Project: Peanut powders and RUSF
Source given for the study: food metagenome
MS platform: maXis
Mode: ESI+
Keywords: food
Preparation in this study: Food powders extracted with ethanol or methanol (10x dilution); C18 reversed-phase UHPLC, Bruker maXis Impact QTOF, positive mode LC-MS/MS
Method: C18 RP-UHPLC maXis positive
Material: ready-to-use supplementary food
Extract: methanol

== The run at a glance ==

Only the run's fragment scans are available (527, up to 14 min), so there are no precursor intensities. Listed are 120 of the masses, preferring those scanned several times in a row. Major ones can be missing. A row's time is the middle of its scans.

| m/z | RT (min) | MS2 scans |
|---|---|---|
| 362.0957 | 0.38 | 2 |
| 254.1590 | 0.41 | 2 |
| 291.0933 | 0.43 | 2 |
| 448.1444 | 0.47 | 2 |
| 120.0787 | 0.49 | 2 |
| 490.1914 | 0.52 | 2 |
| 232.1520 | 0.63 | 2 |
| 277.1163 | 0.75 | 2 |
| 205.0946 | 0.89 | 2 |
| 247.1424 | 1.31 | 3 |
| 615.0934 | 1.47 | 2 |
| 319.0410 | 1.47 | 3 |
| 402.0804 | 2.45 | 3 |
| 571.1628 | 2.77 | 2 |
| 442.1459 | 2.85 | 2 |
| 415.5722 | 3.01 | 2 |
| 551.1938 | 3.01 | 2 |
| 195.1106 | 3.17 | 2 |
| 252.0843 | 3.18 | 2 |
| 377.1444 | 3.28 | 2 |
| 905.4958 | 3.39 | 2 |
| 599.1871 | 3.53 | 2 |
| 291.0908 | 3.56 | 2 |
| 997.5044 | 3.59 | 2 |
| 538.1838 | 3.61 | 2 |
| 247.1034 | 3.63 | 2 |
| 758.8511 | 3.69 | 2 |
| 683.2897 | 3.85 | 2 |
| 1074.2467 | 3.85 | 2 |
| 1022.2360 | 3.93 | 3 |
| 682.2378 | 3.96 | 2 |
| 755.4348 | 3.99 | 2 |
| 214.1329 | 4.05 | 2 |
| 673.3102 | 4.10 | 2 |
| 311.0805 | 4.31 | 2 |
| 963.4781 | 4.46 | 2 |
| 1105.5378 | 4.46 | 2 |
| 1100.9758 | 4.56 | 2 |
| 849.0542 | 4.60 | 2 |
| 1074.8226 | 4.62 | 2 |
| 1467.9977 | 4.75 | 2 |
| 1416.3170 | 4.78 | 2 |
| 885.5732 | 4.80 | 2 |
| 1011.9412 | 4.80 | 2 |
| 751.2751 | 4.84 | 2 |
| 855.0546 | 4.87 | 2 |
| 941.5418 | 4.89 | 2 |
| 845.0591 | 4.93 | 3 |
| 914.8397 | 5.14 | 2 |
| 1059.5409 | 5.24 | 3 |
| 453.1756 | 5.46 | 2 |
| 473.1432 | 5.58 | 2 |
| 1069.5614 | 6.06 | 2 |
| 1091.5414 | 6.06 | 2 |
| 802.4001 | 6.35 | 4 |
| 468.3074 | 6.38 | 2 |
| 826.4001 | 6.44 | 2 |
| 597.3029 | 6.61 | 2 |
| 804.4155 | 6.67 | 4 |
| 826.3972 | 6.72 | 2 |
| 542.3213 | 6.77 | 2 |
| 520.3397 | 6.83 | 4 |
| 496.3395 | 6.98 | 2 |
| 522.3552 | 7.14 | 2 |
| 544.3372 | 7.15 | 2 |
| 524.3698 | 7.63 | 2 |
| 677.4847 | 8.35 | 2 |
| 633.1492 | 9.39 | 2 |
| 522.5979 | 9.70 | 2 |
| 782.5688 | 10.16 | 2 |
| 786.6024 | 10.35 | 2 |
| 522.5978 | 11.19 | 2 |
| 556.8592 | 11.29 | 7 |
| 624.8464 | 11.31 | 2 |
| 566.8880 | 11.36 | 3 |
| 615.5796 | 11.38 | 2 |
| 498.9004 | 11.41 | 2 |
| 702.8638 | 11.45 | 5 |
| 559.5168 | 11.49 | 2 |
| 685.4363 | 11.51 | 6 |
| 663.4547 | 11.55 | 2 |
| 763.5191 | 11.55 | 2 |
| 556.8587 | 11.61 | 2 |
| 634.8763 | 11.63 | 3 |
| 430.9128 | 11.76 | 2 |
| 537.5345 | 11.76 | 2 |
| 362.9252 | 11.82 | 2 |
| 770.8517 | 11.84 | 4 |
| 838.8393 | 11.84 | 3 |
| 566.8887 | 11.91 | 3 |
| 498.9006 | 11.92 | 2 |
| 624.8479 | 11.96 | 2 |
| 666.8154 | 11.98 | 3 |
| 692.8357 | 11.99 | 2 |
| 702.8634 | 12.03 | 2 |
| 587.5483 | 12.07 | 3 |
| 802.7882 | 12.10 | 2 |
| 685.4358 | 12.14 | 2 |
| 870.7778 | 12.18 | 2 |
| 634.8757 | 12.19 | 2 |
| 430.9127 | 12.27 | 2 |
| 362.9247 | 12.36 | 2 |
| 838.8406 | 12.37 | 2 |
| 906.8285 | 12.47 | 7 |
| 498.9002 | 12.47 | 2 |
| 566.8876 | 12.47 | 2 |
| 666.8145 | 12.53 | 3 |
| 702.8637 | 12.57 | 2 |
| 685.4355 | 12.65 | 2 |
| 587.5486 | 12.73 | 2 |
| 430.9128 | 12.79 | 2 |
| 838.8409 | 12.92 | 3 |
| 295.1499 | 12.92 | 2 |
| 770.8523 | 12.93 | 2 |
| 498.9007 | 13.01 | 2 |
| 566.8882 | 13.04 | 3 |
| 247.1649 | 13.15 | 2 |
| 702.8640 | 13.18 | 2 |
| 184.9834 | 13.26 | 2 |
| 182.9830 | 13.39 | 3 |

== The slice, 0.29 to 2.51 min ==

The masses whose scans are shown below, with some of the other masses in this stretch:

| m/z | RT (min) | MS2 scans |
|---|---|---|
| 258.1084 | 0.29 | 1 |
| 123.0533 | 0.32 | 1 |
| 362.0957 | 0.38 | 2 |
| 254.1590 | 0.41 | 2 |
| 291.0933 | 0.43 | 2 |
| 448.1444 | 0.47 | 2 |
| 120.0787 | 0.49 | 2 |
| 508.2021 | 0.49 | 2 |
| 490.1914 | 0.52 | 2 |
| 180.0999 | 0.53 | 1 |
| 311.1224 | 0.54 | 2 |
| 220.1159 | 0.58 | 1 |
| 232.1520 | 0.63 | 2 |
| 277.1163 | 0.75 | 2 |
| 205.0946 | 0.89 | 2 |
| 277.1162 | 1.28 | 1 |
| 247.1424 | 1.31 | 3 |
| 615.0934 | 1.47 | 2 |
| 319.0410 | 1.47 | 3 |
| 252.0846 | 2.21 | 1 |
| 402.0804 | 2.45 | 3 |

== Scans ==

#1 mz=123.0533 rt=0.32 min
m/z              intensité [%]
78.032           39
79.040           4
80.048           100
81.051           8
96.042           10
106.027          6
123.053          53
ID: Candidate ion formulas, none certain: C4H8N2NaO+ 0.14. Mass differences fit HCN to 96.042, HNCO to 80.048, CH3NO to 78.032.

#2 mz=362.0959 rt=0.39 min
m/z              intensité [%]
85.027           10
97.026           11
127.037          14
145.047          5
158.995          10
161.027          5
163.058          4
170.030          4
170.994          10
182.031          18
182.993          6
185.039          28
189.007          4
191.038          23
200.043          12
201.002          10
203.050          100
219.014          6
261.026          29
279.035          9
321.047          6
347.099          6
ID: Mass differences fit C6H10O5 to 200.043, C6H12O6 to 182.031.

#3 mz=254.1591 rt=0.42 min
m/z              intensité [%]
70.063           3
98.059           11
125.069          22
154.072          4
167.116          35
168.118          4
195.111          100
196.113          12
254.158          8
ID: [M+H]+ of C11H19N5O2; a weak lead is Verpacamide A, NC(N)=NCCCC1NC(=O)C2CCCN2C1=O or something close to it. Confidence 0.68. Class: Carboxylic acids and derivatives.
Peak formulas, by exact mass:
- 98.059 C5H8NO+
- 125.069 C6H9N2O+
- 167.116 C9H15N2O+ loss of C2H5N3O
- 195.111 C10H15N2O2+ loss of CH5N3
- 254.158 C11H20N5O2+ (precursor)

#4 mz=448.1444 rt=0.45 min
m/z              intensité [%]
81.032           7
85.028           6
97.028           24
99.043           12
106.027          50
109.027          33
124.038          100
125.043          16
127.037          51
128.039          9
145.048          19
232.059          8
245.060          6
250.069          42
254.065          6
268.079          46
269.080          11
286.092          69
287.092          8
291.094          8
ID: Likely formula C18H25NO12 ([M+H]+, ion C18H26NO12+). Confidence 0.98.
Structure candidates for C18H25NO12 [M+H]+, most likely first:
- O=C(OCC1OC(OC2(CO)OC(CO)C(O)C2O)C(O)C(O)C1O)c1cccnc1 (in silico), p=0.16
- O=C(OCC1OC(OC2OC(CO)C(O)C(O)C2O)C(O)C(O)C1O)c1cccnc1 (in silico), p=0.05
- not listed, p=0.79
Peak formulas, by exact mass:
- 81.032 C5H5O+
- 85.028 C4H5O2+
- 97.028 C5H5O2+
- 99.043 C5H7O2+
- 106.027 C6H4NO+
- 109.027 C6H5O2+
- 124.038 C6H6NO2+
- 127.037 C6H7O3+
- 145.048 C6H9O4+
- 232.059 C12H10NO4+
- 250.069 C12H12NO5+
- 254.065 C11H12NO6+
- 268.079 C12H14NO6+
- 287.092 C9H19O10+

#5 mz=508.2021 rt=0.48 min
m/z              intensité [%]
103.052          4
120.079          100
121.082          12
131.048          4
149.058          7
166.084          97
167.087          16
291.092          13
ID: Ion formula probably C21H34NO13+. This ion alone may not settle the call. Confidence 0.87.
Peak formulas, by exact mass:
- 103.052 C8H7+
- 120.079 C8H10N+
- 149.058 C9H9O2+
- 166.084 C9H12NO2+

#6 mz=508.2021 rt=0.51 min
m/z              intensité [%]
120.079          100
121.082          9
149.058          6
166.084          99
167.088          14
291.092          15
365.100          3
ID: Ion formula probably C21H34NO13+. This ion alone may not settle the call. Confidence 0.77.
Peak formulas, by exact mass:
- 120.079 C8H10N+
- 149.058 C9H9O2+
- 166.084 C9H12NO2+

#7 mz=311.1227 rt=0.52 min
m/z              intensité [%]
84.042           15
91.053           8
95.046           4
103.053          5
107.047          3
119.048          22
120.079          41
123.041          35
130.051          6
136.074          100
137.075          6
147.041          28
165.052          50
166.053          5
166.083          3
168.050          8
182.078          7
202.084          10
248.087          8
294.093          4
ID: [M+H]+, C14H18N2O6, NC(CCC(=O)NC(Cc1ccc(O)cc1)C(=O)O)C(=O)O, Glutamyltyrosine [level 2]. (Carboxylic acids and derivatives).
Peak formulas, by exact mass:
- 84.042 C4H6NO+
- 91.053 C7H7+ benzyl/tropylium
- 95.046 C6H7O+ (*c1ccc(O)cc1)
- 119.048 C8H7O+
- 123.041 C7H7O2+
- 136.074 C8H10NO+ tyrosine immonium
- 147.041 C9H7O2+
- 165.052 C9H9O3+ (*C(Cc1ccc(O)cc1)C(=O)O)
- 182.078 C9H12NO3+ (*NC(Cc1ccc(O)cc1)C(=O)O)
- 202.084 C12H12NO2+
- 248.087 C13H14NO4+ loss of CH5NO2
- 294.093 C14H16NO6+ loss of NH3

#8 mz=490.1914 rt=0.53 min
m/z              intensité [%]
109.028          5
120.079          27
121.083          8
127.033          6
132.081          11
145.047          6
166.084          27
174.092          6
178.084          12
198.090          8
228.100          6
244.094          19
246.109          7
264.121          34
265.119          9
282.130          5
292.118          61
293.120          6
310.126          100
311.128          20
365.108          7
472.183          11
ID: Likely formula C21H31NO12 ([M+H]+, ion C21H32NO12+). Confidence 0.98. Class: Carboxylic acids and derivatives.
Structure candidates for C21H31NO12 [M+H]+, most likely first:
- O=C(O)C(Cc1ccccc1)NCC1(O)OCC(O)C(OC2OC(CO)C(O)C(O)C2O)C1O, p=0.24
- O=C(O)C(Cc1ccccc1)NCC1(O)OC(CO)C(OC2OC(CO)C(O)C(O)C2O)C1O (in silico), p=0.06
- not listed, p=0.70
Peak formulas, by exact mass:
- 109.028 C6H5O2+
- 120.079 C8H10N+
- 145.047 C6H9O4+
- 166.084 C9H12NO2+
- 178.084 C10H12NO2+
- 198.090 C13H12NO+
- 228.100 C14H14NO2+
- 244.094 C14H14NO3+
- 246.109 C14H16NO3+
- 264.121 C14H18NO4+
- 265.119 C18H17O2+
- 282.130 C14H20NO5+
- 292.118 C15H18NO5+
- 310.126 C15H20NO6+

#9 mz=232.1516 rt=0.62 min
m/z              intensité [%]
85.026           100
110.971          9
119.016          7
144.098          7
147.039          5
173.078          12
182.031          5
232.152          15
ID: Ion formula C11H22NO4+; adduct and structure open. Confidence 1.00. Class: Fatty Acyls.
Peak formulas, by exact mass:
- 85.026 C4H5O2+
- 173.078 C8H13O4+ loss of C3H9N
- 232.152 C11H22NO4+ (precursor)

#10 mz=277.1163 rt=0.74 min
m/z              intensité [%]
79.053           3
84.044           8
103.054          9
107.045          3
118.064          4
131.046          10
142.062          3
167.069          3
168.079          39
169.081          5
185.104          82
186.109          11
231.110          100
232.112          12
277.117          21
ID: Likely formula C14H16N2O4 ([M+H]+, ion C14H17N2O4+). Confidence 0.97. Class: Carboxylic acids and derivatives.
Structure candidates for C14H16N2O4 [M+H]+, most likely first:
- N#CCCC(NC(Cc1ccccc1)C(=O)O)C(=O)O (in silico), p=0.16
- not listed, p=0.84
Peak formulas, by exact mass:
- 84.044 C4H6NO+
- 103.054 C8H7+
- 118.064 C8H8N+
- 168.079 C12H10N+
- 185.104 C12H13N2+ loss of C2H4O4
- 231.110 C13H15N2O2+ loss of CH2O2
- 277.117 C14H17N2O4+ (precursor)

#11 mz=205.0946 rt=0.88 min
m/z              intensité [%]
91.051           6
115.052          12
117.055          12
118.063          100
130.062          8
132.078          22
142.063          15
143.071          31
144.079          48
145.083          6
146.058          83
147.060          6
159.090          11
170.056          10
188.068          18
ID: [M+H]+ of C11H12N2O2, probably Tryptophan, NC(Cc1c[nH]c2ccccc12)C(=O)O. Confidence 0.72. Class: Indoles and derivatives.
Structure candidates for C11H12N2O2 [M+H]+, most likely first:
- Tryptophan, NC(Cc1c[nH]c2ccccc12)C(=O)O, p=0.72
- not listed, p=0.28
Peak formulas, by exact mass:
- 115.052 C9H7+ loss of C2H6N2O2
- 118.063 C8H8N+ (*c1c[nH]c2ccccc12)
- 130.062 C9H8N+ indolylmethyl (quinolinium)
- 132.078 C9H10N+ (*Cc1c[nH]c2ccccc12)
- 142.063 C10H8N+ loss of CH5NO2
- 144.079 C10H10N+ loss of CH3NO2
- 146.058 C9H8NO+ loss of C2H5NO
- 159.090 C10H11N2+ tryptophan immonium
- 188.068 C11H10NO2+ loss of NH3

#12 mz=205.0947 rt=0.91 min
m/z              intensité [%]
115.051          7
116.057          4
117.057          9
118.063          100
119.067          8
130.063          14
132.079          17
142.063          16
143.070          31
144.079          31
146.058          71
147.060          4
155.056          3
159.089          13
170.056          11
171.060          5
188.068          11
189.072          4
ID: [M+H]+ of C11H12N2O2, probably Tryptophan, NC(Cc1c[nH]c2ccccc12)C(=O)O. Confidence 0.72. Class: Indoles and derivatives.
Structure candidates for C11H12N2O2 [M+H]+, most likely first:
- Tryptophan, NC(Cc1c[nH]c2ccccc12)C(=O)O, p=0.72
- not listed, p=0.28
Peak formulas, by exact mass:
- 115.051 C9H7+ loss of C2H6N2O2
- 118.063 C8H8N+ (*c1c[nH]c2ccccc12)
- 130.063 C9H8N+ indolylmethyl (quinolinium)
- 132.079 C9H10N+ (*Cc1c[nH]c2ccccc12)
- 142.063 C10H8N+ loss of CH5NO2
- 144.079 C10H10N+ loss of CH3NO2
- 146.058 C9H8NO+ loss of C2H5NO
- 159.089 C10H11N2+ tryptophan immonium
- 188.068 C11H10NO2+ loss of NH3

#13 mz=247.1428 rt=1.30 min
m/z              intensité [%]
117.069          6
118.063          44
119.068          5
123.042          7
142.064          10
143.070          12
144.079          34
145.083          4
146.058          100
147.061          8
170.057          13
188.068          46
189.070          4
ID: Ion formula C14H19N2O2+; adduct and structure open. Confidence 1.00. Class: Carboxylic acids and derivatives.
Peak formulas, by exact mass:
- 117.069 C9H9+
- 118.063 C8H8N+
- 123.042 C7H7O2+
- 142.064 C10H8N+
- 144.079 C10H10N+
- 146.058 C9H8NO+
- 170.057 C11H8NO+
- 188.068 C11H10NO2+ loss of C3H9N

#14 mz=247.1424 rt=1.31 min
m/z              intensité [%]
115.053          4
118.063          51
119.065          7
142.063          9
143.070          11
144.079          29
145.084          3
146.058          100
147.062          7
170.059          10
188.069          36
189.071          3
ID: Ion formula C14H19N2O2+; adduct and structure open. Confidence 1.00. Class: Carboxylic acids and derivatives.
Peak formulas, by exact mass:
- 118.063 C8H8N+
- 142.063 C10H8N+
- 144.079 C10H10N+
- 146.058 C9H8NO+
- 170.059 C11H8NO+
- 188.069 C11H10NO2+ loss of C3H9N

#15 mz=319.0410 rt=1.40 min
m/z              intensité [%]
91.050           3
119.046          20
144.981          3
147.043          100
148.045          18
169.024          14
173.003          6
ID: [M+Na]+ of C13H12O8, probably Coutaric acid, O=C(C=Cc1ccc(O)cc1)OC(C(=O)O)C(O)C(=O)O. Confidence 0.74. Class: Cinnamic acids and derivatives.
Structure candidates for C13H12O8 [M+Na]+, most likely first:
- Coutaric acid, O=C(C=Cc1ccc(O)cc1)OC(C(=O)O)C(O)C(=O)O, p=0.74
- O=C(C=Cc1ccc(O)cc1)OC(=O)C(O)C(O)C(=O)O, p=0.03
- not listed, p=0.23
Peak formulas, by exact mass:
- 147.043 C9H7O2+ coumaroyl acylium
- 169.024 C9H6NaO2+
- 173.003 C4H6NaO6+

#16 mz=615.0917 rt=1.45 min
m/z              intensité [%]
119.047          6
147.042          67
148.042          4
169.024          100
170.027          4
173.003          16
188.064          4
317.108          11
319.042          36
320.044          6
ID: Elutes with scan 15, and together they fit one molecule, C13H12O8, as [M+Na]+ there and [2M+Na]+ here. Tentatively Coutaric acid, O=C(C=Cc1ccc(O)cc1)OC(C(=O)O)C(O)C(=O)O (C13H12O8, [2M+Na]+). Confidence 0.69. Class: Cinnamic acids and derivatives. This ion alone may not settle the call.
Peak formulas, by exact mass:
- 147.042 C9H7O2+
- 169.024 C9H6NaO2+
- 173.003 C4H6NaO6+

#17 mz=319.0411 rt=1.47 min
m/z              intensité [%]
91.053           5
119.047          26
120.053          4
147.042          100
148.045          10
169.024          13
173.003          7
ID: [M+Na]+ of C13H12O8, probably Coutaric acid, O=C(C=Cc1ccc(O)cc1)OC(C(=O)O)C(O)C(=O)O. Confidence 0.74. Class: Cinnamic acids and derivatives.
Structure candidates for C13H12O8 [M+Na]+, most likely first:
- Coutaric acid, O=C(C=Cc1ccc(O)cc1)OC(C(=O)O)C(O)C(=O)O, p=0.74
- O=C(C=Cc1ccc(O)cc1)OC(=O)C(O)C(O)C(=O)O, p=0.03
- not listed, p=0.23
Peak formulas, by exact mass:
- 91.053 C7H7+ benzyl/tropylium
- 147.042 C9H7O2+ coumaroyl acylium
- 169.024 C9H6NaO2+
- 173.003 C4H6NaO6+

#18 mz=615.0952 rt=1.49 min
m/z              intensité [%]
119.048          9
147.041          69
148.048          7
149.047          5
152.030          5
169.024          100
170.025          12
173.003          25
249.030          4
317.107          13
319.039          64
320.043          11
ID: Elutes with scan 15, and the two masses fit one molecule, C13H12O8, as [M+Na]+ there and [2M+Na]+ here. Tentatively Coutaric acid, O=C(C=Cc1ccc(O)cc1)OC(C(=O)O)C(O)C(=O)O (C13H12O8, [2M+Na]+). Confidence 0.69. Class: Cinnamic acids and derivatives. This ion alone may not settle the call.
Peak formulas, by exact mass:
- 119.048 C8H7O+
- 169.024 C9H6NaO2+
- 173.003 C4H6NaO6+

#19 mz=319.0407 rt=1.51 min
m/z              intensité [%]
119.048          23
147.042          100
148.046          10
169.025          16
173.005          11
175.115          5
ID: [M+Na]+ of C13H12O8, probably Coutaric acid, O=C(C=Cc1ccc(O)cc1)OC(C(=O)O)C(O)C(=O)O. Confidence 0.74. Class: Cinnamic acids and derivatives.
Structure candidates for C13H12O8 [M+Na]+, most likely first:
- Coutaric acid, O=C(C=Cc1ccc(O)cc1)OC(C(=O)O)C(O)C(=O)O, p=0.74
- O=C(C=Cc1ccc(O)cc1)OC(=O)C(O)C(O)C(=O)O, p=0.03
- not listed, p=0.23
Peak formulas, by exact mass:
- 119.048 C8H7O+ (*C=Cc1ccc(O)cc1)
- 147.042 C9H7O2+ coumaroyl acylium

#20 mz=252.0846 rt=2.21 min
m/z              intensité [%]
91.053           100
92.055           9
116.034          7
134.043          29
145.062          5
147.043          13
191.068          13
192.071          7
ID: [M+H]+ of C12H13NO5, probably Phenylacetylaspartic acid, O=C(O)CC(NC(=O)Cc1ccccc1)C(=O)O. Confidence 0.76. Class: Carboxylic acids and derivatives.
Structure candidates for C12H13NO5 [M+H]+, most likely first:
- Phenylacetylaspartic acid, O=C(O)CC(NC(=O)Cc1ccccc1)C(=O)O, p=0.76
- not listed, p=0.24
Peak formulas, by exact mass:
- 91.053 C7H7+ benzyl/tropylium
- 116.034 C4H6NO3+
- 134.043 C4H8NO4+ (*NC(CC(=O)O)C(=O)O)
- 145.062 C10H9O+
- 147.043 C9H7O2+
- 191.068 C11H11O3+ loss of CH3NO2

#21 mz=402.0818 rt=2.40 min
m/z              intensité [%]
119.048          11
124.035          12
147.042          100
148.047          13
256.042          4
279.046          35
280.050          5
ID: Ion formula C19H16NO9+; adduct and structure open. Confidence 0.98. Class: Carboxylic acids and derivatives.
Peak formulas, by exact mass:
- 119.048 C8H7O+
- 147.042 C9H7O2+
- 279.046 C13H11O7+

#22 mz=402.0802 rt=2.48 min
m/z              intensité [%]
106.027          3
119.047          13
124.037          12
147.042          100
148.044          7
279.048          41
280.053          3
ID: Likely formula C19H15NO9 ([M+H]+, ion C19H16NO9+). Confidence 0.98. Class: Carboxylic acids and derivatives.
Structure candidates for C19H15NO9 [M+H]+, most likely first:
- O=C(C=Cc1ccc(O)cc1)OC(C(=O)O)C(OC(=O)c1cccnc1)C(=O)O (in silico), p=0.21
- not listed, p=0.79
Peak formulas, by exact mass:
- 119.047 C8H7O+
- 124.037 C6H6NO2+
- 147.042 C9H7O2+
- 279.048 C13H11O7+

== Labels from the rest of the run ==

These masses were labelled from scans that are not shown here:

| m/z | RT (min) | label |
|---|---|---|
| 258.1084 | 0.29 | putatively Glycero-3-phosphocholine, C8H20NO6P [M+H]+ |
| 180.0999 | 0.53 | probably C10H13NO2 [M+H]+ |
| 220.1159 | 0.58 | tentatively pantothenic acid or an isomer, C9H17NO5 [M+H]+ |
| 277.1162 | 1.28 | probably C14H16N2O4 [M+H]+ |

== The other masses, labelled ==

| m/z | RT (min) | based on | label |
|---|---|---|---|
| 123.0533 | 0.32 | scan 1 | unassigned |
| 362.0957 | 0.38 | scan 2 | unassigned |
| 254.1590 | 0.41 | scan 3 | tentatively Verpacamide A or an isomer, C11H19N5O2 [M+H]+ |
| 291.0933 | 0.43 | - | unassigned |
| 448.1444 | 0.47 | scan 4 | probably C18H25NO12 [M+H]+ |
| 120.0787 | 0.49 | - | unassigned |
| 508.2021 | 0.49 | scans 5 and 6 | tentatively C21H34NO13+ |
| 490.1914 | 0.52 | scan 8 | probably C21H31NO12 [M+H]+ |
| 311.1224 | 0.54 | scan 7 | putatively Glutamyltyrosine, C14H18N2O6 [M+H]+ |
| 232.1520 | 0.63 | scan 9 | C11H22NO4+ |
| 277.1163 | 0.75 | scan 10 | probably C14H16N2O4 [M+H]+ |
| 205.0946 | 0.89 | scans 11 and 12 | likely Tryptophan, C11H12N2O2 [M+H]+ |
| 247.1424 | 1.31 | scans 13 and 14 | C14H19N2O2+ |
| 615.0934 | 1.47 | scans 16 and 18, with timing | probably [2M+Na]+ of the molecule that gives 319.0410 (likely Coutaric acid) |
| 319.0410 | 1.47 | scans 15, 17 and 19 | likely Coutaric acid, C13H12O8 [M+Na]+ |
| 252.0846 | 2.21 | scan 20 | likely Phenylacetylaspartic acid, C12H13NO5 [M+H]+ |
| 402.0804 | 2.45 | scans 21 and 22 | probably C19H15NO9 [M+H]+ |

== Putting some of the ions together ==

- At 1.47 min, 2 masses probably come from one molecule, likely Coutaric acid (C13H12O8): 319.0410 [M+Na]+ and 615.0934 [2M+Na]+.